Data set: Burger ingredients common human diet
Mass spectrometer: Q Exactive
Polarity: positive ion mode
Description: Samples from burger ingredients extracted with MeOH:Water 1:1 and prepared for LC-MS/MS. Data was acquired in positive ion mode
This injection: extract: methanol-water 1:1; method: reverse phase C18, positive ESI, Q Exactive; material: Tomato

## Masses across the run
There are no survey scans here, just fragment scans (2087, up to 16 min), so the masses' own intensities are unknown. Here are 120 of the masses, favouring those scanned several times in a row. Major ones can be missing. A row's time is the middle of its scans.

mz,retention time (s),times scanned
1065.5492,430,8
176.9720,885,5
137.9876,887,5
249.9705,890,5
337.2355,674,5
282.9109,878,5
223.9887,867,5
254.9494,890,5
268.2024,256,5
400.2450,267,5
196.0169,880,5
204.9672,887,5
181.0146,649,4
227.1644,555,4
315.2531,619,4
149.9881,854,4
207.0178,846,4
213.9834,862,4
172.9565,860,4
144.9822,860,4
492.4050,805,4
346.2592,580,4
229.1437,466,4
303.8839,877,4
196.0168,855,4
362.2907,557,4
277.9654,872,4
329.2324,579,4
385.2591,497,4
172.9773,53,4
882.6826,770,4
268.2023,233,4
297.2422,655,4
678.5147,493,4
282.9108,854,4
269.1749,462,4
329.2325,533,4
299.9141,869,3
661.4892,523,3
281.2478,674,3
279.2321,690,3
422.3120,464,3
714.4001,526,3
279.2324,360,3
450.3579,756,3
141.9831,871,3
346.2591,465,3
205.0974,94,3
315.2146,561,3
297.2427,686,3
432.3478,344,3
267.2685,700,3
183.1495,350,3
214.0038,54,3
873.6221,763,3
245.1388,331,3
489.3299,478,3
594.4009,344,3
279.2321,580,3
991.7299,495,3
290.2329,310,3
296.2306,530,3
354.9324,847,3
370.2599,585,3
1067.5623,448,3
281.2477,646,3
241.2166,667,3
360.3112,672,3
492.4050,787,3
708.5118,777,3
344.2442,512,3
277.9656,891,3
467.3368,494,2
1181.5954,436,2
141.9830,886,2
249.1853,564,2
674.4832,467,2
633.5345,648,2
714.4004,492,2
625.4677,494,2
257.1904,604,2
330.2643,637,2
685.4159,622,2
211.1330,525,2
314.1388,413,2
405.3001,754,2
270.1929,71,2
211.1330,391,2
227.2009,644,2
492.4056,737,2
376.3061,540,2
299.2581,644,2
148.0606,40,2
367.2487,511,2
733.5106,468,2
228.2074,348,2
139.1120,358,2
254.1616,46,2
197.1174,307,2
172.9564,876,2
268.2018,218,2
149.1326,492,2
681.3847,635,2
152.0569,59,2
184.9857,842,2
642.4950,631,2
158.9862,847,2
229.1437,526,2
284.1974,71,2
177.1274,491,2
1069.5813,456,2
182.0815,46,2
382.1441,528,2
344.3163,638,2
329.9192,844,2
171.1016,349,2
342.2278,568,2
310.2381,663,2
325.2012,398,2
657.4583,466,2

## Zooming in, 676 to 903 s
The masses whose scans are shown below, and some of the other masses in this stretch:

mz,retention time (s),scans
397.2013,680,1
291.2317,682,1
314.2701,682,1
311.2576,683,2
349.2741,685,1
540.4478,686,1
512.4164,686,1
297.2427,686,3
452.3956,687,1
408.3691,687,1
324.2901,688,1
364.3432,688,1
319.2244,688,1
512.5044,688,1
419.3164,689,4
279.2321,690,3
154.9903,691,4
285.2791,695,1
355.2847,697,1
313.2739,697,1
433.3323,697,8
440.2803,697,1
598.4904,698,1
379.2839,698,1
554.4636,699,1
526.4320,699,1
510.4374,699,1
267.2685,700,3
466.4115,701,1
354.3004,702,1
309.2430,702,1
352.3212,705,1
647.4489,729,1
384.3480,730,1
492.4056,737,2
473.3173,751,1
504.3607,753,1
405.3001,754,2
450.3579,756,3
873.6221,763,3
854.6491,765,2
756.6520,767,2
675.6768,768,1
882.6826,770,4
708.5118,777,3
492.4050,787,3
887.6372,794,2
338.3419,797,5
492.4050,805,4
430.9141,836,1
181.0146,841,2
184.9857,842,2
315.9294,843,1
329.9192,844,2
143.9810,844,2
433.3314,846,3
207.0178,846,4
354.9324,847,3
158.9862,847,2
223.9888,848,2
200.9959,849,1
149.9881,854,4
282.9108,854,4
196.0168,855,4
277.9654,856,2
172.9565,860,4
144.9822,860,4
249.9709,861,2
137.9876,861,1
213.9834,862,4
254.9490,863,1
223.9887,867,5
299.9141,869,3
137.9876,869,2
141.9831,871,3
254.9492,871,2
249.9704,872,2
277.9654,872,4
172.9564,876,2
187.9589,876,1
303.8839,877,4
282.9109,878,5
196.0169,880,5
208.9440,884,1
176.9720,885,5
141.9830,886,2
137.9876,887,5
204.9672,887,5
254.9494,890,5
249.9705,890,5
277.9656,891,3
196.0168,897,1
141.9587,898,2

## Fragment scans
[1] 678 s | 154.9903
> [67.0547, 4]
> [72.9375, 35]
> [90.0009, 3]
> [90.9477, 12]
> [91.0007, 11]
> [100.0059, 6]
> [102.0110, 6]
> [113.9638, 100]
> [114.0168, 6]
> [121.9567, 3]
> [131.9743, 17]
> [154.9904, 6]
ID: Reads as inorganic or metal-containing ion. Confidence 0.80.

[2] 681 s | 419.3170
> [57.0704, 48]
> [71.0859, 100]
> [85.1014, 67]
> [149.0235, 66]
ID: By mass alone: 85.1014 C6H13+, 71.0859 C5H11+, 57.0704 C4H9+. Candidate ion formulas, none certain: C26H43O4+ 0.49. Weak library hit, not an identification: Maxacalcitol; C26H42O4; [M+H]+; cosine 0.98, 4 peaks. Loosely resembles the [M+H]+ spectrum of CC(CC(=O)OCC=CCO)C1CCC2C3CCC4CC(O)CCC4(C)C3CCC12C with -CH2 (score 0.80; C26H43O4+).

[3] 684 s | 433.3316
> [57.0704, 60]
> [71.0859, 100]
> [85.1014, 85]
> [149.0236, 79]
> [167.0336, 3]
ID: Ion C27H45O4+, likely [M+H]+ of C27H44O4; structure open. Confidence 0.92. Likely class: Benzene and substituted derivatives.
Candidates for C27H44O4 [M+H]+, with the chance of each:
  CC(C)CCCCCCCOC(=O)c1ccccc1C(=O)OCCCCCCC(C)C (14%)
  2-O-decyl 1-O-nonyl benzene-1,2-dicarboxylate, CCCCCCCCCCOC(=O)c1ccccc1C(=O)OCCCCCCCCC (9%)
  other (77%)
Assigned peaks:
  149.0236 = C8H5O3+
  85.1014 = C6H13+
  71.0859 = C5H11+
  57.0704 = C4H9+

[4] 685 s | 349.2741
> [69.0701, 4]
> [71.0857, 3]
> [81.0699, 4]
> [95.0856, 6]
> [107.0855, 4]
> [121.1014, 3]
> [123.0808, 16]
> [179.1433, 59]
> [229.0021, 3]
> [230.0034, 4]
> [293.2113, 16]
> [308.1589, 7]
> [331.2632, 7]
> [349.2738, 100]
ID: Ion formula C22H37O3+; adduct and structure open. Confidence 0.99.
Assigned peaks:
  349.2738 = C22H37O3+ precursor
  331.2632 = C22H35O2+ (loss of H2O)
  293.2113 = C18H29O3+ (loss of C4H8)
  179.1433 = C12H19O+
  123.0808 = C8H11O+
  107.0855 = C8H11+
  95.0856 = C7H11+
  81.0699 = C6H9+
  71.0857 = C5H11+
  69.0701 = C5H9+

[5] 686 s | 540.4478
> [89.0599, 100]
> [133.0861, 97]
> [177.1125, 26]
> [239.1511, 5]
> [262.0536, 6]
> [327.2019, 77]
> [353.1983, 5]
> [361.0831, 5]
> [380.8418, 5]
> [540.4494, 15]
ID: [M+NH4]+ of C28H58O8; a weak lead is CCCCCCCCCCCCCCOCCOCCOCCOCCOCCOCCOCCO or something close to it. Confidence 0.60. Likely class: Organooxygen compounds.
Assigned peaks:
  540.4494 = C28H62NO8+ precursor
  327.2019 = C14H31O8+

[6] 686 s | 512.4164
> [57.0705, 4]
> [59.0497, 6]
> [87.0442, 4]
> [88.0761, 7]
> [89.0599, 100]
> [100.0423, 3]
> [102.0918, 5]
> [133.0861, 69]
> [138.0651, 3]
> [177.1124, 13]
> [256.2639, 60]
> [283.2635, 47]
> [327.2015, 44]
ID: Ion formula C26H58NO8+; adduct and structure open. Confidence 0.99. Likely class: Organooxygen compounds.
Assigned peaks:
  327.2015 = C14H31O8+
  256.2639 = C16H34NO+
  177.1124 = C8H17O4+
  133.0861 = C6H13O3+
  89.0599 = C4H9O2+
  59.0497 = C3H7O+
  57.0705 = C4H9+

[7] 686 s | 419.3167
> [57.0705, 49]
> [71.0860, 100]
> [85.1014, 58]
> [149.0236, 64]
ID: Candidate ion formulas, none certain: C26H43O4+ 0.77. Top candidate: [M+H]+ of C26H42O4. Assuming C26H43O4+: assigned product ions: 149.0236 C8H5O3+, 85.1014 C6H13+, 71.0860 C5H11+, 57.0705 C4H9+. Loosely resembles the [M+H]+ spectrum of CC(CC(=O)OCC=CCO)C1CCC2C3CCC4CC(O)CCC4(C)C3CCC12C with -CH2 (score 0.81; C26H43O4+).

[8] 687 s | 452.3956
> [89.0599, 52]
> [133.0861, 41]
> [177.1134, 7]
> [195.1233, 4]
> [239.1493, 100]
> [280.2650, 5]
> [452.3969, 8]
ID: [M+NH4]+ of C24H50O6; probably CCCCCCCCCCCCCCOCCOCCOCCOCCOCCO or a near isomer. Confidence 0.74. Likely class: Organooxygen compounds.
Assigned peaks:
  452.3969 = C24H54NO6+ precursor
  239.1493 = C10H23O6+
  195.1233 = C8H19O5+

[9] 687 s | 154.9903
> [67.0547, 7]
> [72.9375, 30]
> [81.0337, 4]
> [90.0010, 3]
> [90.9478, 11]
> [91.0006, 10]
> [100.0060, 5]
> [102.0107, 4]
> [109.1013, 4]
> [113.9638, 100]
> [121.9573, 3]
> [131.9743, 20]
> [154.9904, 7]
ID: Reads as inorganic or metal-containing ion. Confidence 0.80.

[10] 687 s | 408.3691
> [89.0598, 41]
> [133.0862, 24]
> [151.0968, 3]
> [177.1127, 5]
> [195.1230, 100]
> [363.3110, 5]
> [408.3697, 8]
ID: Ion C22H50NO5+, likely [M+NH4]+ of C22H46O5; structure open. Confidence 0.84. Likely class: Organooxygen compounds.
Candidates for C22H46O5 [M+NH4]+, with the chance of each:
  2-[2-[2-(2-tetradecoxyethoxy)ethoxy]ethoxy]ethanol, CCCCCCCCCCCCCCOCCOCCOCCOCCO (30%)
  CCCCCCCCCCCCC(C)OCCOCCOCCOCCO (in silico) (3%)
  other (67%)
Assigned peaks:
  408.3697 = C22H50NO5+ precursor
  363.3110 = C20H43O5+ (loss of C2H7N)
  195.1230 = C8H19O5+

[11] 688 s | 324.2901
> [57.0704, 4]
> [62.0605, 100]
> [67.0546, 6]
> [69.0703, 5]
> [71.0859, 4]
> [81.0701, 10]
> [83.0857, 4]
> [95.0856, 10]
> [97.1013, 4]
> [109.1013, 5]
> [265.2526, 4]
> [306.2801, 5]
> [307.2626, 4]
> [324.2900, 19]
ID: [M+H]+ of NAE 18:2, C20H37NO2. Confidence 0.97.
Assigned peaks:
  324.2900 = C20H38NO2+ precursor
  307.2626 = C20H35O2+ (loss of NH3)
  306.2801 = C20H36NO+ (loss of H2O)
  109.1013 = C8H13+
  97.1013 = C7H13+
  95.0856 = C7H11+
  83.0857 = C6H11+
  81.0701 = C6H9+
  69.0703 = C5H9+
  67.0546 = C5H7+
  62.0605 = C2H8NO+

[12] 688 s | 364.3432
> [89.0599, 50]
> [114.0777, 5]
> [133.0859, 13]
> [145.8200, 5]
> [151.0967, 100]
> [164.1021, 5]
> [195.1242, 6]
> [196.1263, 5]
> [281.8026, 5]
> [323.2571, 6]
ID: Ion C20H46NO4+, likely [M+NH4]+ of C20H42O4; structure open. Confidence 0.77. Likely class: Organooxygen compounds.
Candidates for C20H42O4 [M+NH4]+, with the chance of each:
  2-[2-(2-tetradecoxyethoxy)ethoxy]ethanol, CCCCCCCCCCCCCCOCCOCCOCCO (51%)
  2-[2-(2-tetradecan-2-yloxyethoxy)ethoxy]ethanol, CCCCCCCCCCCCC(C)OCCOCCOCCO (5%)
  other (44%)
Assigned peaks:
  151.0967 = C6H15O4+

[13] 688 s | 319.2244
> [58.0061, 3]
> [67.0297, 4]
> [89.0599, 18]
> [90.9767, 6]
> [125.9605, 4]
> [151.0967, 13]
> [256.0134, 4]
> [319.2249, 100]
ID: Best ion formula, uncertain: C18H32NaO3+. A better scan would help confirm this.

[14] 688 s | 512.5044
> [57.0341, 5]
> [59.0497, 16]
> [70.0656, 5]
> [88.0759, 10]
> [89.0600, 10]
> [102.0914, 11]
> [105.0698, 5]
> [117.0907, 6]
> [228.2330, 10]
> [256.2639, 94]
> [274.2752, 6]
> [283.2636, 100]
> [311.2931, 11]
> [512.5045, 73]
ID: Ion formula C32H66NO3+; adduct and structure open. Confidence 0.99.
Assigned peaks:
  512.5045 = C32H66NO3+ precursor
  283.2636 = C18H35O2+
  274.2752 = C16H36NO2+
  256.2639 = C16H34NO+
  228.2330 = C14H30NO+
  117.0907 = C6H13O2+
  105.0698 = C8H9+
  102.0914 = C5H12NO+
  88.0759 = C4H10NO+
  70.0656 = C4H8N+
  59.0497 = C3H7O+
  57.0341 = C3H5O+

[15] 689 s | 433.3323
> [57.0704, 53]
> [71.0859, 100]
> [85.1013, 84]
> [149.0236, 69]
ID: Ion C27H45O4+, likely [M+H]+ of C27H44O4; structure open. Confidence 0.92. Likely class: Benzene and substituted derivatives.
Candidates for C27H44O4 [M+H]+, with the chance of each:
  CC(C)CCCCCCCOC(=O)c1ccccc1C(=O)OCCCCCCC(C)C (14%)
  2-O-decyl 1-O-nonyl benzene-1,2-dicarboxylate, CCCCCCCCCCOC(=O)c1ccccc1C(=O)OCCCCCCCCC (9%)
  other (77%)
Assigned peaks:
  149.0236 = C8H5O3+
  85.1013 = C6H13+
  71.0859 = C5H11+
  57.0704 = C4H9+

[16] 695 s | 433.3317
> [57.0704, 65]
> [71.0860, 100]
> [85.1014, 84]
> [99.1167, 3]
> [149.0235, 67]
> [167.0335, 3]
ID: Ion C27H45O4+, likely [M+H]+ of C27H44O4; structure open. Confidence 0.92. Likely class: Benzene and substituted derivatives.
Candidates for C27H44O4 [M+H]+, with the chance of each:
  CC(C)CCCCCCCOC(=O)c1ccccc1C(=O)OCCCCCCC(C)C (14%)
  2-O-decyl 1-O-nonyl benzene-1,2-dicarboxylate, CCCCCCCCCCOC(=O)c1ccccc1C(=O)OCCCCCCCCC (9%)
  other (77%)
Assigned peaks:
  149.0235 = C8H5O3+
  85.1014 = C6H13+
  71.0860 = C5H11+
  57.0704 = C4H9+

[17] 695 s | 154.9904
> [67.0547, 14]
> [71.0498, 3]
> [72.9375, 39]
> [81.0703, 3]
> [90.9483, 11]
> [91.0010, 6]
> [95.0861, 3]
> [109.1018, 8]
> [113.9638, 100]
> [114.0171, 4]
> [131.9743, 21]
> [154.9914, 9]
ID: Reads as iron adduct ion (FeC4H7N2O+). Confidence 0.86.

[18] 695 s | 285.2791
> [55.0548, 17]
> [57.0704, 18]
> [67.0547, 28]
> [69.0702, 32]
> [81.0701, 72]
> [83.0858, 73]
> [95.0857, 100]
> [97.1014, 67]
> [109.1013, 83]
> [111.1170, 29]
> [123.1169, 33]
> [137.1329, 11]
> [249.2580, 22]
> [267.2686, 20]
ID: Ion formula C18H37O2+; adduct and structure open. Confidence 1.00. Likely class: Fatty Acyls.
Assigned peaks:
  267.2686 = C18H35O+ (loss of H2O)
  249.2580 = C18H33+ (loss of 2 H2O)
  137.1329 = C10H17+
  123.1169 = C9H15+
  111.1170 = C8H15+
  109.1013 = C8H13+
  97.1014 = C7H13+
  95.0857 = C7H11+
  83.0858 = C6H11+
  81.0701 = C6H9+
  69.0702 = C5H9+
  67.0547 = C5H7+
  57.0704 = C4H9+
  55.0548 = C4H7+

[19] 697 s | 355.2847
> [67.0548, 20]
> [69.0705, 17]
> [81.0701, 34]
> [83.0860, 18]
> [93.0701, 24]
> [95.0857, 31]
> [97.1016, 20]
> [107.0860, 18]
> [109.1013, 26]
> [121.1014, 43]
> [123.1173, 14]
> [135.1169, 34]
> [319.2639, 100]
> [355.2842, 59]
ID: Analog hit: Carboprost | CCCCCC(C)(O)C=CC1C(O)CC(O)C1CC=CCCCC(=O)O | [M+H-H2O]+ | delta +4.0313 | +H4. Ion formula C21H39O4+. The formula is firmer than the structure.
Assigned peaks:
  355.2842 = C21H39O4+ precursor
  319.2639 = C21H35O2+ (loss of 2 H2O)
  135.1169 = C10H15+
  123.1173 = C9H15+
  109.1013 = C8H13+
  97.1016 = C7H13+
  95.0857 = C7H11+
  93.0701 = C7H9+
  83.0860 = C6H11+
  81.0701 = C6H9+
  69.0705 = C5H9+
  67.0548 = C5H7+

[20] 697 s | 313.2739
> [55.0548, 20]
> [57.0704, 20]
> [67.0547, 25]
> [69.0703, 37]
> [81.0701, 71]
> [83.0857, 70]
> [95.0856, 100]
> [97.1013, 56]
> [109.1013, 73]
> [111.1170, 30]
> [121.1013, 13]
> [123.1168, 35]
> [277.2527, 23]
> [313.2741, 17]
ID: Ion C19H37O3+, likely [M+H]+ of C19H36O3; structure open. Confidence 0.81. Likely class: Fatty Acyls.
Assigned peaks:
  313.2741 = C19H37O3+ precursor
  277.2527 = C19H33O+ (loss of 2 H2O)
  123.1168 = C9H15+
  111.1170 = C8H15+
  109.1013 = C8H13+
  97.1013 = C7H13+
  95.0856 = C7H11+
  83.0857 = C6H11+
  81.0701 = C6H9+
  69.0703 = C5H9+
  67.0547 = C5H7+
  57.0704 = C4H9+
  55.0548 = C4H7+

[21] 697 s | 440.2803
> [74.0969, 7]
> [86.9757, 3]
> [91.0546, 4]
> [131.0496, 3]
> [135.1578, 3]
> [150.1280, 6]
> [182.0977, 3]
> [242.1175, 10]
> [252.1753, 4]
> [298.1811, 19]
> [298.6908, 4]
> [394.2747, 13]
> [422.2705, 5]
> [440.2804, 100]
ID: Ion formula C27H38NO4+; adduct and structure open. Confidence 0.98.
Assigned peaks:
  440.2804 = C27H38NO4+ precursor
  422.2705 = C27H36NO3+ (loss of H2O)
  394.2747 = C26H36NO2+ (loss of CH2O2)
  298.1811 = C19H24NO2+
  252.1753 = C18H22N+
  242.1175 = C15H16NO2+
  150.1280 = C10H16N+
  131.0496 = C9H7O+
  91.0546 = C7H7+
  74.0969 = C4H12N+

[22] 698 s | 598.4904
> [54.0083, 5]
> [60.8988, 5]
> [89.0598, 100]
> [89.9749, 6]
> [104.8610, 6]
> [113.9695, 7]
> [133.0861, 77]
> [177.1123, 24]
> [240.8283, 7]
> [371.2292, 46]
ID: Ion C31H68NO9+, likely [M+NH4]+ of C31H64O9; structure open. Confidence 0.91.
Candidates for C31H64O9 [M+NH4]+, with the chance of each:
  CCCCCCCCCCCCCCCOCCOCCOCCOCCOCCOCCOCCOCCO (26%)
  CCCCCCCCCCCCCC(C)OCCOCCOCCOCCOCCOCCOCCOCCO (in silico) (5%)
  CC(C)CCCC(C)CCCC(C)CCOCCOCCOCCOCCOCCOCCOCCOCCO (4%)
  other (65%)
Assigned peaks:
  371.2292 = C16H35O9+

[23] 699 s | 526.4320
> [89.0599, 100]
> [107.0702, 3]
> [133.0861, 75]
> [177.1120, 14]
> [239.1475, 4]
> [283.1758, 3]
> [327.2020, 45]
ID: Ion C27H60NO8+, likely [M+NH4]+ of C27H56O8; structure open. Confidence 0.99. Likely class: Organooxygen compounds.
Candidates for C27H56O8 [M+NH4]+, with the chance of each:
  CCCCCCCCCCCCCOCCOCCOCCOCCOCCOCCOCCO (19%)
  CCCCCCCCCCCC(C)OCCOCCOCCOCCOCCOCCOCCO (in silico) (10%)
  other (71%)
Assigned peaks:
  327.2020 = C14H31O8+

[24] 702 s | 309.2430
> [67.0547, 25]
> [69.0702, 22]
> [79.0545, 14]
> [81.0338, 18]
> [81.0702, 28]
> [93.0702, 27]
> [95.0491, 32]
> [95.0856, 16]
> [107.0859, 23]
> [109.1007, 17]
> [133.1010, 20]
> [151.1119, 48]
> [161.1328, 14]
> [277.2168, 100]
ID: Ion formula C19H33O3+; adduct and structure open. Confidence 1.00. Likely class: Fatty Acyls.
Assigned peaks:
  277.2168 = C18H29O2+ (loss of CH4O)
  161.1328 = C12H17+
  151.1119 = C10H15O+
  133.1010 = C10H13+
  109.1007 = C8H13+
  107.0859 = C8H11+
  95.0856 = C7H11+
  95.0491 = C6H7O+
  93.0702 = C7H9+
  81.0702 = C6H9+
  81.0338 = C5H5O+
  79.0545 = C6H7+
  69.0702 = C5H9+
  67.0547 = C5H7+

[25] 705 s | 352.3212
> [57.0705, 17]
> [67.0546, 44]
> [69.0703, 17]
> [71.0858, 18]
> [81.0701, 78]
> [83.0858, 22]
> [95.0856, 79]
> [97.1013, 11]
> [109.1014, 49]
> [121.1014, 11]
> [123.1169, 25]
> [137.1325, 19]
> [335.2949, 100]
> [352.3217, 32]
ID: Ion formula C22H42NO2+; adduct and structure open. Confidence 1.00.
Assigned peaks:
  352.3217 = C22H42NO2+ precursor
  335.2949 = C22H39O2+ (loss of NH3)
  137.1325 = C10H17+
  123.1169 = C9H15+
  109.1014 = C8H13+
  97.1013 = C7H13+
  95.0856 = C7H11+
  83.0858 = C6H11+
  81.0701 = C6H9+
  71.0858 = C5H11+
  69.0703 = C5H9+
  67.0546 = C5H7+
  57.0705 = C4H9+

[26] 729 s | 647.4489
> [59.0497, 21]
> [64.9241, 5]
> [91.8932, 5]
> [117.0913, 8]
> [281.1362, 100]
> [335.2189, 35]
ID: By mass alone: 117.0913 C6H13O2+, 59.0497 C3H7O+. Candidate ion formulas, none certain: C36H64NaO8+ 0.19.

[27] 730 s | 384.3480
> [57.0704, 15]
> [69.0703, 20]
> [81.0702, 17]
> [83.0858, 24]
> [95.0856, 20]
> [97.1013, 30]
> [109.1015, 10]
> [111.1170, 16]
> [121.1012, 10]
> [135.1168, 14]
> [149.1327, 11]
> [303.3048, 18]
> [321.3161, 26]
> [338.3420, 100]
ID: Ion C23H46NO3+, likely [M+H]+ of C23H45NO3; structure open. Confidence 0.95.
Candidates for C23H45NO3 [M+H]+, with the chance of each:
  23-amino-23-oxotricosanoic acid, NC(=O)CCCCCCCCCCCCCCCCCCCCCC(=O)O (14%)
  other (86%)
Assigned peaks:
  338.3420 = C22H44NO+ (loss of CH2O2)
  321.3161 = C22H41O+ (loss of CH5NO2)
  303.3048 = C22H39+
  149.1327 = C11H17+
  135.1168 = C10H15+
  111.1170 = C8H15+
  109.1015 = C8H13+
  97.1013 = C7H13+
  95.0856 = C7H11+
  83.0858 = C6H11+
  81.0702 = C6H9+
  69.0703 = C5H9+
  57.0704 = C4H9+

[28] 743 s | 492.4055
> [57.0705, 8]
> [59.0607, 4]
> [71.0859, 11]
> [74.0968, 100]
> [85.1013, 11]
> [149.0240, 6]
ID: Ion formula C30H54NO4+; adduct and structure open. Confidence 0.99. Likely class: Benzene and substituted derivatives.
Assigned peaks:
  149.0240 = C8H5O3+
  85.1013 = C6H13+
  71.0859 = C5H11+
  57.0705 = C4H9+

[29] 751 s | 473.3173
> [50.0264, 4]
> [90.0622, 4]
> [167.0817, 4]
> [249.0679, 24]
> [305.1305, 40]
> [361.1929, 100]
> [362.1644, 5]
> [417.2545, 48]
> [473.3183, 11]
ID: Ion C29H46O3P+, likely [M+H]+ of C29H45O3P; structure open. Confidence 0.91. Likely class: Benzene and substituted derivatives.
Candidates for C29H45O3P [M+H]+, with the chance of each:
  CC(C)(C)c1ccc(OP(C)(=O)Oc2ccc(C(C)(C)C)cc2C(C)(C)C)c(C(C)(C)C)c1 (25%)
  bis(2,4-ditert-butylphenyl) methyl phosphite, COP(Oc1ccc(C(C)(C)C)cc1C(C)(C)C)Oc1ccc(C(C)(C)C)cc1C(C)(C)C (14%)
  Cc1cc(C(C)(C)C)c(OP(O)Oc2ccc(C(C)(C)C)cc2C(C)(C)C)c(C(C)(C)C)c1 (11%)
  other (50%)
Assigned peaks:
  473.3183 = C29H46O3P+ precursor
  417.2545 = C25H38O3P+ (loss of C4H8)
  361.1929 = C21H30O3P+
  305.1305 = C17H22O3P+
  249.0679 = C13H14O3P+

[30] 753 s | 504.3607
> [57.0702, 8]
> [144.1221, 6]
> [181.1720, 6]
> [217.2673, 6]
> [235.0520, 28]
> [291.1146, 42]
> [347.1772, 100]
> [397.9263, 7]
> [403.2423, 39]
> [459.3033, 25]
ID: Precursor loses C2H7N to 459.3033. By mass alone: 57.0702 C4H9+.

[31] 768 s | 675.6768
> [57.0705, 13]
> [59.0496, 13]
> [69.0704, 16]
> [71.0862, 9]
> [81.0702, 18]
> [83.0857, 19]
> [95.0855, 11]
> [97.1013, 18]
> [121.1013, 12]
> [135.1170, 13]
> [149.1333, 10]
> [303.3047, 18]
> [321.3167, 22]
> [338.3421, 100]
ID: Best ion formula, uncertain: C44H87N2O2+. Confidence 0.84.
Assigned peaks:
  338.3421 = C22H44NO+
  303.3047 = C22H39+
  149.1333 = C11H17+
  135.1170 = C10H15+
  97.1013 = C7H13+
  95.0855 = C7H11+
  83.0857 = C6H11+
  81.0702 = C6H9+
  71.0862 = C5H11+
  69.0704 = C5H9+
  59.0496 = C3H7O+
  57.0705 = C4H9+

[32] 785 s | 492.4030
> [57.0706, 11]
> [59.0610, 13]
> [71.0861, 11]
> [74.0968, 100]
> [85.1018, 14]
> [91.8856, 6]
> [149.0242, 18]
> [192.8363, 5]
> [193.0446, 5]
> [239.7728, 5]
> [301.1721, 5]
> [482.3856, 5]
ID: Ion formula C30H54NO4+; adduct and structure open. Confidence 0.99. Likely class: Benzene and substituted derivatives.
Assigned peaks:
  149.0242 = C8H5O3+
  85.1018 = C6H13+
  71.0861 = C5H11+
  57.0706 = C4H9+

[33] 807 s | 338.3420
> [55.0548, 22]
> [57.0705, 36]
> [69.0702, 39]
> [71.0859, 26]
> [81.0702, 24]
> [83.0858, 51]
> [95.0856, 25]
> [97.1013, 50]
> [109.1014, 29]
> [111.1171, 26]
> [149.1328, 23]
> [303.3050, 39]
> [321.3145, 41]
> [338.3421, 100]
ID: [M+H]+ of FA 22:1 amide, C22H43NO. Confidence 0.95.
Assigned peaks:
  338.3421 = C22H44NO+ precursor
  303.3050 = C22H39+ (loss of H2O + NH3)
  149.1328 = C11H17+
  111.1171 = C8H15+
  109.1014 = C8H13+
  97.1013 = C7H13+
  95.0856 = C7H11+
  83.0858 = C6H11+
  81.0702 = C6H9+
  71.0859 = C5H11+
  69.0702 = C5H9+
  57.0705 = C4H9+
  55.0548 = C4H7+

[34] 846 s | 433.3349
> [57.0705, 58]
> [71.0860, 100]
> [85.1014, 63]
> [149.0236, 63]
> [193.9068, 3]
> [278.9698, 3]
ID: Candidate ion formulas, none certain: C24H49O4S+ 0.51. Top candidate: [M+H]+ of C24H48O4S. Assuming C24H49O4S+: fragments: 85.1014 C6H13+, 71.0860 C5H11+, 57.0705 C4H9+.

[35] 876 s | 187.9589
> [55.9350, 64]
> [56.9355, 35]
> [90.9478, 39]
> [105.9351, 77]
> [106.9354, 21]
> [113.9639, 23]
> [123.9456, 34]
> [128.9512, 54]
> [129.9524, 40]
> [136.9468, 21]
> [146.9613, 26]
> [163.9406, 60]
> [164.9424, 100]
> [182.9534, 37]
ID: Reads as inorganic or metal-containing ion. Confidence 0.80.

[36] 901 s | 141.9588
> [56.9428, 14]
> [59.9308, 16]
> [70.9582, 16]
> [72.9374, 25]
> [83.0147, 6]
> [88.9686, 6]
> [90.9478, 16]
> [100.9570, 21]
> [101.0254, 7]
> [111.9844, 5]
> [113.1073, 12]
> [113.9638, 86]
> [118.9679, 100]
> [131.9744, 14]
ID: Reads as inorganic or metal-containing ion. Confidence 0.80.

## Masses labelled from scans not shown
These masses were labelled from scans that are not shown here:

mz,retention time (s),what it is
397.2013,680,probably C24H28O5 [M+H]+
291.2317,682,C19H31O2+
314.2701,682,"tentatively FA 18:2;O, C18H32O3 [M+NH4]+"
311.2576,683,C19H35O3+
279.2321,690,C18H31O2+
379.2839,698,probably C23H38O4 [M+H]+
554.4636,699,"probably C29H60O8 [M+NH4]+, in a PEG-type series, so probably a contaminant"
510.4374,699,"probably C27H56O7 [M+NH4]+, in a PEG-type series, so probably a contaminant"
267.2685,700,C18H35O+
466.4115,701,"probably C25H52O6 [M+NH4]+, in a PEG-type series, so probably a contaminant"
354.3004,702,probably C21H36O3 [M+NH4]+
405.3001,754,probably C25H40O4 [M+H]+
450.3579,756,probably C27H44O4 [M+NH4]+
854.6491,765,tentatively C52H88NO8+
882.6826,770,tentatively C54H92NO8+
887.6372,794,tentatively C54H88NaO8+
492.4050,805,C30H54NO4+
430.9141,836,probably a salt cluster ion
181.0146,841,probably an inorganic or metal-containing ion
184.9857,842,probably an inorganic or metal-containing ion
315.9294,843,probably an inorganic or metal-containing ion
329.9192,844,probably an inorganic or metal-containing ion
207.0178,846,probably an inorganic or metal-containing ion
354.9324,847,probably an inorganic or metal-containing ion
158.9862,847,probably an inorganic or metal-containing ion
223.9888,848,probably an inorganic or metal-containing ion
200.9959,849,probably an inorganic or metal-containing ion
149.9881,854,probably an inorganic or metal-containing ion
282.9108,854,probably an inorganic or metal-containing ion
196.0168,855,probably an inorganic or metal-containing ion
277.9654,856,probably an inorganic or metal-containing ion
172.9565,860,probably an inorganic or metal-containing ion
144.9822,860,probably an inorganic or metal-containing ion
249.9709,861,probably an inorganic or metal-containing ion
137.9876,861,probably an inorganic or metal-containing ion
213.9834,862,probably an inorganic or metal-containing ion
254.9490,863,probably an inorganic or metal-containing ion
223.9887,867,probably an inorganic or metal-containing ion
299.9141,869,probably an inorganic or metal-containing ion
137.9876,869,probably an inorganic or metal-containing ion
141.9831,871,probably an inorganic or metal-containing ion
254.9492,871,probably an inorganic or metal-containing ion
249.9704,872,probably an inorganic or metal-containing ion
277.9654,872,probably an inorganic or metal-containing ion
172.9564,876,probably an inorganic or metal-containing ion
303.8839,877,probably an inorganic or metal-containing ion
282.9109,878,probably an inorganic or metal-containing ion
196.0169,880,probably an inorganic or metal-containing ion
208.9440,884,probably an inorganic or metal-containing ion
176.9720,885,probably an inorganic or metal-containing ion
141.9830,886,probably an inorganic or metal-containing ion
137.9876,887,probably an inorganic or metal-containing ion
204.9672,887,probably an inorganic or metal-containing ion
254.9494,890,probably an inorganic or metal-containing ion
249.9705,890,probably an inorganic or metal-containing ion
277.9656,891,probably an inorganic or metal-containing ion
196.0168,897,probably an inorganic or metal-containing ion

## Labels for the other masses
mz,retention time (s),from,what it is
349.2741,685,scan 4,C22H37O3+
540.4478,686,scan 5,"tentatively CCCCCCCCCCCCCCOCCOCCOCCOCCOCCOCCOCCO or an isomer, C28H58O8 [M+NH4]+, usually a lab contaminant"
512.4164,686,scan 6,C26H58NO8+
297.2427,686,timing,probably [M+H]+ of the molecule that gives 314.2701 (tentatively FA 18:2;O)
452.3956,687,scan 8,"likely CCCCCCCCCCCCCCOCCOCCOCCOCCOCCO or an isomer, C24H50O6 [M+NH4]+, usually a lab contaminant"
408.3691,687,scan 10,"probably C22H46O5 [M+NH4]+, in a PEG-type series, so probably a contaminant"
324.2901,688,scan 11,"NAE 18:2, C20H37NO2 [M+H]+"
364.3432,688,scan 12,"probably C20H42O4 [M+NH4]+, in a PEG-type series, so probably a contaminant"
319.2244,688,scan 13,tentatively C18H32NaO3+
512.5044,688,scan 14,C32H66NO3+
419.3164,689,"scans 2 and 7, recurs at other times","unknown (perhaps background, or a peak's tail)"
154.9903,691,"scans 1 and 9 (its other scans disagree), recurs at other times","probably an inorganic or metal-containing ion (perhaps background, or a peak's tail)"
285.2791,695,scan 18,C18H37O2+
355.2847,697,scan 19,C21H39O4+
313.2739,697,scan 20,probably C19H36O3 [M+H]+
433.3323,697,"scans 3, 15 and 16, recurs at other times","probably C27H44O4 [M+H]+ (perhaps background, or a peak's tail)"
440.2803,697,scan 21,C27H38NO4+
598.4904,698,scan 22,"probably C31H64O9 [M+NH4]+, in a PEG-type series, so probably a contaminant"
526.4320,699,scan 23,probably C27H56O8 [M+NH4]+
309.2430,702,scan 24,C19H33O3+
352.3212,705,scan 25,C22H42NO2+
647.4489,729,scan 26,unknown
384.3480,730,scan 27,probably C23H45NO3 [M+H]+
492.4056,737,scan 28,C30H54NO4+
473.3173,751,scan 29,probably C29H45O3P [M+H]+
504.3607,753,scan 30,unknown
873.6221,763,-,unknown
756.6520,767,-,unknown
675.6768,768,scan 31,tentatively C44H87N2O2+
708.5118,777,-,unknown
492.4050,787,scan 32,C30H54NO4+
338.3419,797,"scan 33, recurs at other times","FA 22:1 amide, C22H43NO [M+H]+, usually a lab contaminant (perhaps background, or a peak's tail)"
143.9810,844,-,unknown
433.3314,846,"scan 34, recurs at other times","unknown (perhaps background, or a peak's tail)"
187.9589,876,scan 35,probably an inorganic or metal-containing ion
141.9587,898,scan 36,probably an inorganic or metal-containing ion

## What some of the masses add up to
- At 682 s, 2 masses probably come from one molecule, tentatively FA 18:2;O (C18H32O3): 314.2701 [M+NH4]+ and 297.2427 [M+H]+.